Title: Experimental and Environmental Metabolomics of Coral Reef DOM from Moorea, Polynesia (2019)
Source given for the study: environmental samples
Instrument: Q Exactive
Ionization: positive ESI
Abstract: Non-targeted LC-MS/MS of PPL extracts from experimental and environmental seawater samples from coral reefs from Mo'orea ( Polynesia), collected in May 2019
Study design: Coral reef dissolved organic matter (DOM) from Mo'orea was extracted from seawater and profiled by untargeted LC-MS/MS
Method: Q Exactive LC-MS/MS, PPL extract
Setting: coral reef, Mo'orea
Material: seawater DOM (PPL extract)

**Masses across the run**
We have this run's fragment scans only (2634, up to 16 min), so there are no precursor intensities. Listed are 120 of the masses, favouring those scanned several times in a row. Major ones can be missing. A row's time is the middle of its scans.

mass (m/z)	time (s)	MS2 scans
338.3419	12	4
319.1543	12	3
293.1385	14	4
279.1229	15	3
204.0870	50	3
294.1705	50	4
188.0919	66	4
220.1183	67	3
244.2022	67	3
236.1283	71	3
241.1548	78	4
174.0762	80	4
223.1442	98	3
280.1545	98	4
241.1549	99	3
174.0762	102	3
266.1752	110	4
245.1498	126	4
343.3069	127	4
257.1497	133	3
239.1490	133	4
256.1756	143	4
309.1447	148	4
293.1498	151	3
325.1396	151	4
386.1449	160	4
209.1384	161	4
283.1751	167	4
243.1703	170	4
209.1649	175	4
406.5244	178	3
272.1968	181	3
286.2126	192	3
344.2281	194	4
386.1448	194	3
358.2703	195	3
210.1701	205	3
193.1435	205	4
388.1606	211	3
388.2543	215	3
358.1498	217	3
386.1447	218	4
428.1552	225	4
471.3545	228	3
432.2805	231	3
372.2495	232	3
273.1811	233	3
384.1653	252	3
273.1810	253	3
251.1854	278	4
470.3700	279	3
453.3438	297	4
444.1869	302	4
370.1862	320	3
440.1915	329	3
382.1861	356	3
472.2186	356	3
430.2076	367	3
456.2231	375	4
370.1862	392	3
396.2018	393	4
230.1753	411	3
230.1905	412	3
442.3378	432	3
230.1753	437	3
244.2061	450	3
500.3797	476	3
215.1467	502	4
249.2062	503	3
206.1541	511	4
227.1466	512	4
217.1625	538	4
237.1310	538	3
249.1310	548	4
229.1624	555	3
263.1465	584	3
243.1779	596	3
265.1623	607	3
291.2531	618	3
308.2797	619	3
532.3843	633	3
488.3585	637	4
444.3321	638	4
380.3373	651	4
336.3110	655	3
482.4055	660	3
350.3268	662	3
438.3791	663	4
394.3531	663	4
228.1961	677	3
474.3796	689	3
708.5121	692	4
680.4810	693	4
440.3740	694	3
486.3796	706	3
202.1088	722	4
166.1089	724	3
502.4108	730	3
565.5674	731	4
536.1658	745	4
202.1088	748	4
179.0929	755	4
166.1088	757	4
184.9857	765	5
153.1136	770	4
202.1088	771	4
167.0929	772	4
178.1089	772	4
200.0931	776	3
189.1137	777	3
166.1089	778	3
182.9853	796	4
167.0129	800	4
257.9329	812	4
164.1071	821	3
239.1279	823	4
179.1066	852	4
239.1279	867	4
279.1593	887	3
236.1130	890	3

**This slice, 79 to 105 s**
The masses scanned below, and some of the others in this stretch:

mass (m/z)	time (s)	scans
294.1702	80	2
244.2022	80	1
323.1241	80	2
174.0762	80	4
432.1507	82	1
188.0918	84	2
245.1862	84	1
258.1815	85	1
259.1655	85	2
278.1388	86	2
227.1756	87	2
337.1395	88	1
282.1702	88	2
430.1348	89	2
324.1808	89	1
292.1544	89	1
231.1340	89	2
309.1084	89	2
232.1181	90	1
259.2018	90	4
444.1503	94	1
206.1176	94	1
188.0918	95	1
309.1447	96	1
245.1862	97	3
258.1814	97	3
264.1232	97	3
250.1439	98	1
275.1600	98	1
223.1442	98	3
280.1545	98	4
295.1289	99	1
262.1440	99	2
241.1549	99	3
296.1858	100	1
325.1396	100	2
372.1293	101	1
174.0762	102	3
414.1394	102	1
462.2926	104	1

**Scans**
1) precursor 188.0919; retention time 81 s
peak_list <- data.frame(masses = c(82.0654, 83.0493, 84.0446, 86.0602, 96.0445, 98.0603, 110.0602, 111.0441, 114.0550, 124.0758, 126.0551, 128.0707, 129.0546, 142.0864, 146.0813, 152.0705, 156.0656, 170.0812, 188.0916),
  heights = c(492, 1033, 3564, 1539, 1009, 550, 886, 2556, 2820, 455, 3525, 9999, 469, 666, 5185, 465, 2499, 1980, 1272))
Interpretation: Composition C8H14NO4+; not identified further. Likely class: Organooxygen compounds.
Assigned peaks:
- 82.0654 C5H8N+
- 83.0493 C5H7O+
- 84.0446 C4H6NO+
- 86.0602 C4H8NO+
- 96.0445 C5H6NO+
- 98.0603 C5H8NO+
- 110.0602 C6H8NO+
- 111.0441 C6H7O2+
- 114.0550 C5H8NO2+
- 124.0758 C7H10NO+
- 126.0551 C6H8NO2+
- 128.0707 C6H10NO2+
- 129.0546 C6H9O3+
- 142.0864 C7H12NO2+
- 146.0813 C6H12NO3+
- 152.0705 C8H10NO2+
- 156.0656 C7H10NO3+
- 170.0812 C8H12NO3+
- 188.0916 C8H14NO4+ (precursor)

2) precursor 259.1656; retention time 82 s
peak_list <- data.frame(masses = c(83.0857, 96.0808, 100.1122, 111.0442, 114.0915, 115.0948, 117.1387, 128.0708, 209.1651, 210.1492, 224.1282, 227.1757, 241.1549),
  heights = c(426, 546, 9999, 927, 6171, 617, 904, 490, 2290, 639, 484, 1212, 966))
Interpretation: Ion C12H23N2O4+, likely [M+H]+ of C12H22N2O4; structure open.
Assigned peaks:
- 83.0857 C6H11+
- 96.0808 C6H10N+
- 100.1122 C6H14N+
- 111.0442 C6H7O2+
- 114.0915 C6H12NO+
- 117.1387 C6H17N2+
- 128.0708 C6H10NO2+
- 224.1282 C12H18NO3+
- 241.1549 C12H21N2O3+

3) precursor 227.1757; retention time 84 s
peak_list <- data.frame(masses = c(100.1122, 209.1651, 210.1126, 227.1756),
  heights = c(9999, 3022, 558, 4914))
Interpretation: Composition C12H23N2O2+; not identified further.
Assigned peaks:
- 100.1122 C6H14N+
- 209.1651 C12H21N2O+
- 227.1756 C12H23N2O2+ (precursor)

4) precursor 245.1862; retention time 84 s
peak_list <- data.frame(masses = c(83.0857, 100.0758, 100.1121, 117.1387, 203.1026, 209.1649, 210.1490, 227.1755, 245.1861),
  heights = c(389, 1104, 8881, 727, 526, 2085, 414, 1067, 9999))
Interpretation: Ion C12H25N2O3+, likely [M+H]+ of C12H24N2O3; structure open.
Chance of each structure for C12H24N2O3 [M+H]+:
- 6-(6-aminohexylamino)-6-oxohexanoic acid, NCCCCCCNC(=O)CCCCC(=O)O (in silico) 0.22
- other 0.78
Assigned peaks:
- 83.0857 C6H11+
- 100.0758 C5H10NO+
- 100.1121 C6H14N+
- 117.1387 C6H17N2+
- 209.1649 C12H21N2O+
- 210.1490 C12H20NO2+
- 227.1755 C12H23N2O2+
- 245.1861 C12H25N2O3+ (precursor)

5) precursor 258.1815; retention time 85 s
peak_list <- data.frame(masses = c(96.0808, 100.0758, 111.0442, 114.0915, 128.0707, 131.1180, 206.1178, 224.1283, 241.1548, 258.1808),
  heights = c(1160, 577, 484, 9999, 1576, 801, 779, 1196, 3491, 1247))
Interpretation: Ion C12H24N3O3+, likely [M+H]+ of C12H23N3O3; structure open.
Chance of each structure for C12H23N3O3 [M+H]+:
- NC(=O)CCCCCNC(=O)CCCCC(N)=O (in silico) 0.18
- other 0.82
Assigned peaks:
- 96.0808 C6H10N+
- 100.0758 C5H10NO+
- 111.0442 C6H7O2+
- 114.0915 C6H12NO+
- 128.0707 C6H10NO2+
- 131.1180 C6H15N2O+
- 241.1548 C12H21N2O3+
- 258.1808 C12H24N3O3+ (precursor)

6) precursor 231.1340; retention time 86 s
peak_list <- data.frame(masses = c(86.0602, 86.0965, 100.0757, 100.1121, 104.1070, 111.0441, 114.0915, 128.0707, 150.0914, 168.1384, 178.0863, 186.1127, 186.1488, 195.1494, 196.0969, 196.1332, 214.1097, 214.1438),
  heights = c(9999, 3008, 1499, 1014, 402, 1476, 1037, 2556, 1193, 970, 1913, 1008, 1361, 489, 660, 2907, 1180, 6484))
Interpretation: Ion C10H19N2O4+, likely [M+H]+ of C10H18N2O4; structure open. Likely class: Carboxylic acids and derivatives.
Assigned peaks:
- 86.0602 C4H8NO+
- 86.0965 C5H12N+
- 100.0757 C5H10NO+
- 100.1121 C6H14N+
- 104.1070 C5H14NO+
- 111.0441 C6H7O2+
- 114.0915 C6H12NO+
- 128.0707 C6H10NO2+
- 150.0914 C9H12NO+
- 178.0863 C10H12NO2+
- 186.1127 C9H16NO3+
- 196.0969 C10H14NO3+

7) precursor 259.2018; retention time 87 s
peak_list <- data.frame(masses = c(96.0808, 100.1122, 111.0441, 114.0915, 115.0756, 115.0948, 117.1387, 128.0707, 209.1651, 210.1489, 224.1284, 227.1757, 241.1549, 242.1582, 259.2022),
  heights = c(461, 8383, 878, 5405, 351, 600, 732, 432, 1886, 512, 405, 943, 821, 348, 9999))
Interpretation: Ion C13H27N2O3+, likely [M+H]+ of C13H26N2O3; structure open.
Assigned peaks:
- 96.0808 C6H10N+
- 100.1122 C6H14N+
- 111.0441 C6H7O2+
- 114.0915 C6H12NO+
- 115.0756 C6H11O2+
- 117.1387 C6H17N2+
- 128.0707 C6H10NO2+
- 209.1651 C12H21N2O+
- 210.1489 C12H20NO2+
- 227.1757 C12H23N2O2+
- 259.2022 C13H27N2O3+ (precursor)

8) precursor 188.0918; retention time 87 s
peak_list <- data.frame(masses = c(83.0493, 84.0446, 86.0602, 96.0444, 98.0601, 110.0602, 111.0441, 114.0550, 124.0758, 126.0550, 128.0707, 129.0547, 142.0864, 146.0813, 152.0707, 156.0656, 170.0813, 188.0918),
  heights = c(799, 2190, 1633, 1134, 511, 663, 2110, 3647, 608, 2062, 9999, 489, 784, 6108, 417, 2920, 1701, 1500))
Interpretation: Composition C8H14NO4+; not identified further. Likely class: Organooxygen compounds.
Assigned peaks:
- 83.0493 C5H7O+
- 84.0446 C4H6NO+
- 86.0602 C4H8NO+
- 96.0444 C5H6NO+
- 98.0601 C5H8NO+
- 110.0602 C6H8NO+
- 111.0441 C6H7O2+
- 114.0550 C5H8NO2+
- 124.0758 C7H10NO+
- 126.0550 C6H8NO2+
- 128.0707 C6H10NO2+
- 129.0547 C6H9O3+
- 142.0864 C7H12NO2+
- 146.0813 C6H12NO3+
- 152.0707 C8H10NO2+
- 156.0656 C7H10NO3+
- 170.0813 C8H12NO3+
- 188.0918 C8H14NO4+ (precursor)

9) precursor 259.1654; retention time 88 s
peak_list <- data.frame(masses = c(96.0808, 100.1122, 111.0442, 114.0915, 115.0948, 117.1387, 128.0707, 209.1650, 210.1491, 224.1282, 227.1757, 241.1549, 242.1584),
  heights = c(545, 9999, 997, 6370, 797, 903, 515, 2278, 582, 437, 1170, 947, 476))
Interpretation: Ion C12H23N2O4+, likely [M+H]+ of C12H22N2O4; structure open. Likely class: Fatty Acyls.
Assigned peaks:
- 96.0808 C6H10N+
- 100.1122 C6H14N+
- 111.0442 C6H7O2+
- 114.0915 C6H12NO+
- 117.1387 C6H17N2+
- 128.0707 C6H10NO2+
- 224.1282 C12H18NO3+
- 241.1549 C12H21N2O3+

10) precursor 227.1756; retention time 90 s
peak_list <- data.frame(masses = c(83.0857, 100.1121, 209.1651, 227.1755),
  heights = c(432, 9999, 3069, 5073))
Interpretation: Composition C12H23N2O2+; not identified further.
Assigned peaks:
- 83.0857 C6H11+
- 100.1121 C6H14N+
- 209.1651 C12H21N2O+
- 227.1755 C12H23N2O2+ (precursor)

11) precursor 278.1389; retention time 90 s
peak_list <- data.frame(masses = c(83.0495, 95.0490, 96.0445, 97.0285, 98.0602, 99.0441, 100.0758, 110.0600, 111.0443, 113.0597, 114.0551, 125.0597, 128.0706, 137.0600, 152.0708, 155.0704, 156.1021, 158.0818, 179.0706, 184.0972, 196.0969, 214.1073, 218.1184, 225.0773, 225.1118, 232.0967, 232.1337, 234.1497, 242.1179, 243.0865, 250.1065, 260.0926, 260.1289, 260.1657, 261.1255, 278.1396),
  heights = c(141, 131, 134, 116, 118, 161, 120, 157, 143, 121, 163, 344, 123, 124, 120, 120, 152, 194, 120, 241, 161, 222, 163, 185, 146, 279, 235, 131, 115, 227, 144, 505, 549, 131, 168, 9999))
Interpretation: Composition C15H20NO4+; not identified further.
Assigned peaks:
- 83.0495 C5H7O+
- 95.0490 C6H7O+
- 96.0445 C5H6NO+
- 97.0285 C5H5O2+
- 98.0602 C5H8NO+
- 99.0441 C5H7O2+
- 100.0758 C5H10NO+
- 110.0600 C6H8NO+
- 111.0443 C6H7O2+
- 113.0597 C6H9O2+
- 114.0551 C5H8NO2+
- 125.0597 C7H9O2+
- 128.0706 C6H10NO2+
- 137.0600 C8H9O2+
- 152.0708 C8H10NO2+
- 155.0704 C8H11O3+
- 156.1021 C8H14NO2+
- 158.0818 C7H12NO3+
- 179.0706 C10H11O3+
- 184.0972 C9H14NO3+
- 196.0969 C10H14NO3+
- 214.1073 C10H16NO4+
- 218.1184 C13H16NO2+
- 225.1118 C12H17O4+
- 232.0967 C13H14NO3+
- 232.1337 C14H18NO2+
- 234.1497 C14H20NO2+
- 242.1179 C15H16NO2+
- 260.1289 C15H18NO3+
- 278.1396 C15H20NO4+ (precursor)

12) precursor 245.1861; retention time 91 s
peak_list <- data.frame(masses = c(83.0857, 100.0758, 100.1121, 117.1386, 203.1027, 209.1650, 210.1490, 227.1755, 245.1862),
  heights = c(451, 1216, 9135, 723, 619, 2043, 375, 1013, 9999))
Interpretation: Ion C12H25N2O3+, likely [M+H]+ of C12H24N2O3; structure open.
Chance of each structure for C12H24N2O3 [M+H]+:
- 6-(6-aminohexylamino)-6-oxohexanoic acid, NCCCCCCNC(=O)CCCCC(=O)O (in silico) 0.22
- other 0.78
Assigned peaks:
- 83.0857 C6H11+
- 100.0758 C5H10NO+
- 100.1121 C6H14N+
- 117.1386 C6H17N2+
- 209.1650 C12H21N2O+
- 210.1490 C12H20NO2+
- 227.1755 C12H23N2O2+
- 245.1862 C12H25N2O3+ (precursor)

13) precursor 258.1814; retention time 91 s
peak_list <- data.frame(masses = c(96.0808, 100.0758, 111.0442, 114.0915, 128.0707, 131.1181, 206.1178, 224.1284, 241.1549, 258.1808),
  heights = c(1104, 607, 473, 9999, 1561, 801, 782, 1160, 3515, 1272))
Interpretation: Ion C12H24N3O3+, likely [M+H]+ of C12H23N3O3; structure open. Likely class: Fatty Acyls.
Chance of each structure for C12H23N3O3 [M+H]+:
- NC(=O)CCCCCNC(=O)CCCCC(N)=O (in silico) 0.18
- other 0.82
Assigned peaks:
- 96.0808 C6H10N+
- 100.0758 C5H10NO+
- 111.0442 C6H7O2+
- 114.0915 C6H12NO+
- 128.0707 C6H10NO2+
- 131.1181 C6H15N2O+
- 241.1549 C12H21N2O3+
- 258.1808 C12H24N3O3+ (precursor)

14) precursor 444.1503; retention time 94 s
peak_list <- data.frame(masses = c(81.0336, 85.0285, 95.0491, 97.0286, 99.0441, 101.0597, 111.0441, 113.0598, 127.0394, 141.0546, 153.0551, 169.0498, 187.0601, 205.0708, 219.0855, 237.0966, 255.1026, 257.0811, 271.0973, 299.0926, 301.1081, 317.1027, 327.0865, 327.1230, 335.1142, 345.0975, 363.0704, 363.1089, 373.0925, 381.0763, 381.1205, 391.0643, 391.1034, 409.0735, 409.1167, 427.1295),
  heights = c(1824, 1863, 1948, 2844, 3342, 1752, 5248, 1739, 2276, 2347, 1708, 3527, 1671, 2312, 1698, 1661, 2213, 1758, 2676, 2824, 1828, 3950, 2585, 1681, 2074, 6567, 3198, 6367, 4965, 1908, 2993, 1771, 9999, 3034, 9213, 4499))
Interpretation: Ion C19H26NO11+, likely [M+NH4]+ of C19H22O11; structure open.
Assigned peaks:
- 81.0336 C5H5O+
- 85.0285 C4H5O2+
- 95.0491 C6H7O+
- 97.0286 C5H5O2+
- 99.0441 C5H7O2+
- 101.0597 C5H9O2+
- 111.0441 C6H7O2+
- 113.0598 C6H9O2+
- 127.0394 C6H7O3+
- 141.0546 C7H9O3+
- 153.0551 C8H9O3+
- 169.0498 C8H9O4+
- 187.0601 C8H11O5+
- 205.0708 C8H13O6+
- 219.0855 C9H15O6+
- 237.0966 C9H17O7+
- 255.1026 C16H15O3+
- 271.0973 C16H15O4+
- 299.0926 C17H15O5+
- 301.1081 C17H17O5+
- 317.1027 C17H17O6+
- 327.0865 C18H15O6+
- 345.0975 C18H17O7+
- 363.0704 C17H15O9+
- 363.1089 C18H19O8+
- 373.0925 C19H17O8+
- 391.1034 C19H19O9+

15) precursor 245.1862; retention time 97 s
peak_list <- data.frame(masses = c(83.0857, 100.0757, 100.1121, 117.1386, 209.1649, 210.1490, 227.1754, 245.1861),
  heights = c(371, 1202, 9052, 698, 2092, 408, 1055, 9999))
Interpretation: Ion C12H25N2O3+, likely [M+H]+ of C12H24N2O3; structure open.
Chance of each structure for C12H24N2O3 [M+H]+:
- 6-(6-aminohexylamino)-6-oxohexanoic acid, NCCCCCCNC(=O)CCCCC(=O)O (in silico) 0.22
- other 0.78
Assigned peaks:
- 83.0857 C6H11+
- 100.0757 C5H10NO+
- 100.1121 C6H14N+
- 117.1386 C6H17N2+
- 209.1649 C12H21N2O+
- 210.1490 C12H20NO2+
- 227.1754 C12H23N2O2+
- 245.1861 C12H25N2O3+ (precursor)

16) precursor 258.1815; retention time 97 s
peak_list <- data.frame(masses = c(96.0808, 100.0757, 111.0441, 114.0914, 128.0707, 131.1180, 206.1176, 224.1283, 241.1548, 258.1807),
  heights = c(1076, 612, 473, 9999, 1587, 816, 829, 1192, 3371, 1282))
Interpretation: Ion C12H24N3O3+, likely [M+H]+ of C12H23N3O3; structure open. Likely class: Fatty Acyls.
Chance of each structure for C12H23N3O3 [M+H]+:
- NC(=O)CCCCCNC(=O)CCCCC(N)=O (in silico) 0.18
- other 0.82
Assigned peaks:
- 96.0808 C6H10N+
- 100.0757 C5H10NO+
- 111.0441 C6H7O2+
- 114.0914 C6H12NO+
- 128.0707 C6H10NO2+
- 131.1180 C6H15N2O+
- 241.1548 C12H21N2O3+
- 258.1807 C12H24N3O3+ (precursor)

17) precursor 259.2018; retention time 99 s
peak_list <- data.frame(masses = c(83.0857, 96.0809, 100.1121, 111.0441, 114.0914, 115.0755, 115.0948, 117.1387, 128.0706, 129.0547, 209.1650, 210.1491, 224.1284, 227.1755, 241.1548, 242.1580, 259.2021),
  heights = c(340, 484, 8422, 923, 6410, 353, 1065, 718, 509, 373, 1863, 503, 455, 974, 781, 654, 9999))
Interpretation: Ion C13H27N2O3+, likely [M+H]+ of C13H26N2O3; structure open. Likely class: Fatty Acyls.
Assigned peaks:
- 83.0857 C6H11+
- 96.0809 C6H10N+
- 100.1121 C6H14N+
- 111.0441 C6H7O2+
- 114.0914 C6H12NO+
- 115.0755 C6H11O2+
- 117.1387 C6H17N2+
- 128.0706 C6H10NO2+
- 129.0547 C6H9O3+
- 209.1650 C12H21N2O+
- 210.1491 C12H20NO2+
- 227.1755 C12H23N2O2+
- 259.2021 C13H27N2O3+ (precursor)

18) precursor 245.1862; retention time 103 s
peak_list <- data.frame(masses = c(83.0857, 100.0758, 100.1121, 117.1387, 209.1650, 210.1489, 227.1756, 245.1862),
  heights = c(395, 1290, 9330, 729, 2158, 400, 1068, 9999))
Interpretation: Ion C12H25N2O3+, likely [M+H]+ of C12H24N2O3; structure open.
Chance of each structure for C12H24N2O3 [M+H]+:
- 6-(6-aminohexylamino)-6-oxohexanoic acid, NCCCCCCNC(=O)CCCCC(=O)O (in silico) 0.22
- other 0.78
Assigned peaks:
- 83.0857 C6H11+
- 100.0758 C5H10NO+
- 100.1121 C6H14N+
- 117.1387 C6H17N2+
- 209.1650 C12H21N2O+
- 210.1489 C12H20NO2+
- 227.1756 C12H23N2O2+
- 245.1862 C12H25N2O3+ (precursor)

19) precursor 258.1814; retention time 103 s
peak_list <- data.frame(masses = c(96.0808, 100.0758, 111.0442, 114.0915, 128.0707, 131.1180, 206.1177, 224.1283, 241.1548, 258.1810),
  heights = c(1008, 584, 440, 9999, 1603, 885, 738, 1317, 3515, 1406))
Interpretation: Ion C12H24N3O3+, likely [M+H]+ of C12H23N3O3; structure open. Likely class: Fatty Acyls.
Chance of each structure for C12H23N3O3 [M+H]+:
- NC(=O)CCCCCNC(=O)CCCCC(N)=O (in silico) 0.18
- other 0.82
Assigned peaks:
- 96.0808 C6H10N+
- 100.0758 C5H10NO+
- 111.0442 C6H7O2+
- 114.0915 C6H12NO+
- 128.0707 C6H10NO2+
- 131.1180 C6H15N2O+
- 241.1548 C12H21N2O3+
- 258.1810 C12H24N3O3+ (precursor)

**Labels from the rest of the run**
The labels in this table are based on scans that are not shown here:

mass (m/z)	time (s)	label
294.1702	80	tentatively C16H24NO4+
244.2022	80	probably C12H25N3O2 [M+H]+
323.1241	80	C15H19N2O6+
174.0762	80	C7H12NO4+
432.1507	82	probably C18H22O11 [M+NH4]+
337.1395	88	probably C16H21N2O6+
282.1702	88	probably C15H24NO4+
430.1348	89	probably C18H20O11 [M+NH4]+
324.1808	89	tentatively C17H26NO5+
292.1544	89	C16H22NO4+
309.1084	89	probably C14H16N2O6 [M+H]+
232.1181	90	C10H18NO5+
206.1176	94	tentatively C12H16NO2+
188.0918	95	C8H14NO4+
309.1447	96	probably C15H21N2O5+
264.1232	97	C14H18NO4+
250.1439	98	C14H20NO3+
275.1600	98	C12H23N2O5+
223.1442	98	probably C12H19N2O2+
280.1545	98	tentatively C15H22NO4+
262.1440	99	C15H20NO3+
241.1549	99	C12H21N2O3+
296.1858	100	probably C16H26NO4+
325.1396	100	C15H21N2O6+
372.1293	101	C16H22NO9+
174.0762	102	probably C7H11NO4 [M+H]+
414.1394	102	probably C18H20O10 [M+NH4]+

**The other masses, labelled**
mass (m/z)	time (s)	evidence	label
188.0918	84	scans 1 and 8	C8H14NO4+
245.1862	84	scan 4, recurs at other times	probably C12H24N2O3 [M+H]+ (perhaps background, or a peak's tail)
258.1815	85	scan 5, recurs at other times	probably C12H23N3O3 [M+H]+ (perhaps background, or a peak's tail)
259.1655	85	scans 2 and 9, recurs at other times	probably C12H22N2O4 [M+H]+ (perhaps background, or a peak's tail)
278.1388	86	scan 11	C15H20NO4+
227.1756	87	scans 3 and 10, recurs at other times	C12H23N2O2+ (perhaps background, or a peak's tail)
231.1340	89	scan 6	probably C10H18N2O4 [M+H]+
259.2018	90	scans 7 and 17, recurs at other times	probably C13H26N2O3 [M+H]+ (perhaps background, or a peak's tail)
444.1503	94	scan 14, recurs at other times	probably C19H22O11 [M+NH4]+ (perhaps background, or a peak's tail)
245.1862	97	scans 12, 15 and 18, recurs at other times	probably C12H24N2O3 [M+H]+ (perhaps background, or a peak's tail)
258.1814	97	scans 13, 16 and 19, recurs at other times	probably C12H23N3O3 [M+H]+ (perhaps background, or a peak's tail)
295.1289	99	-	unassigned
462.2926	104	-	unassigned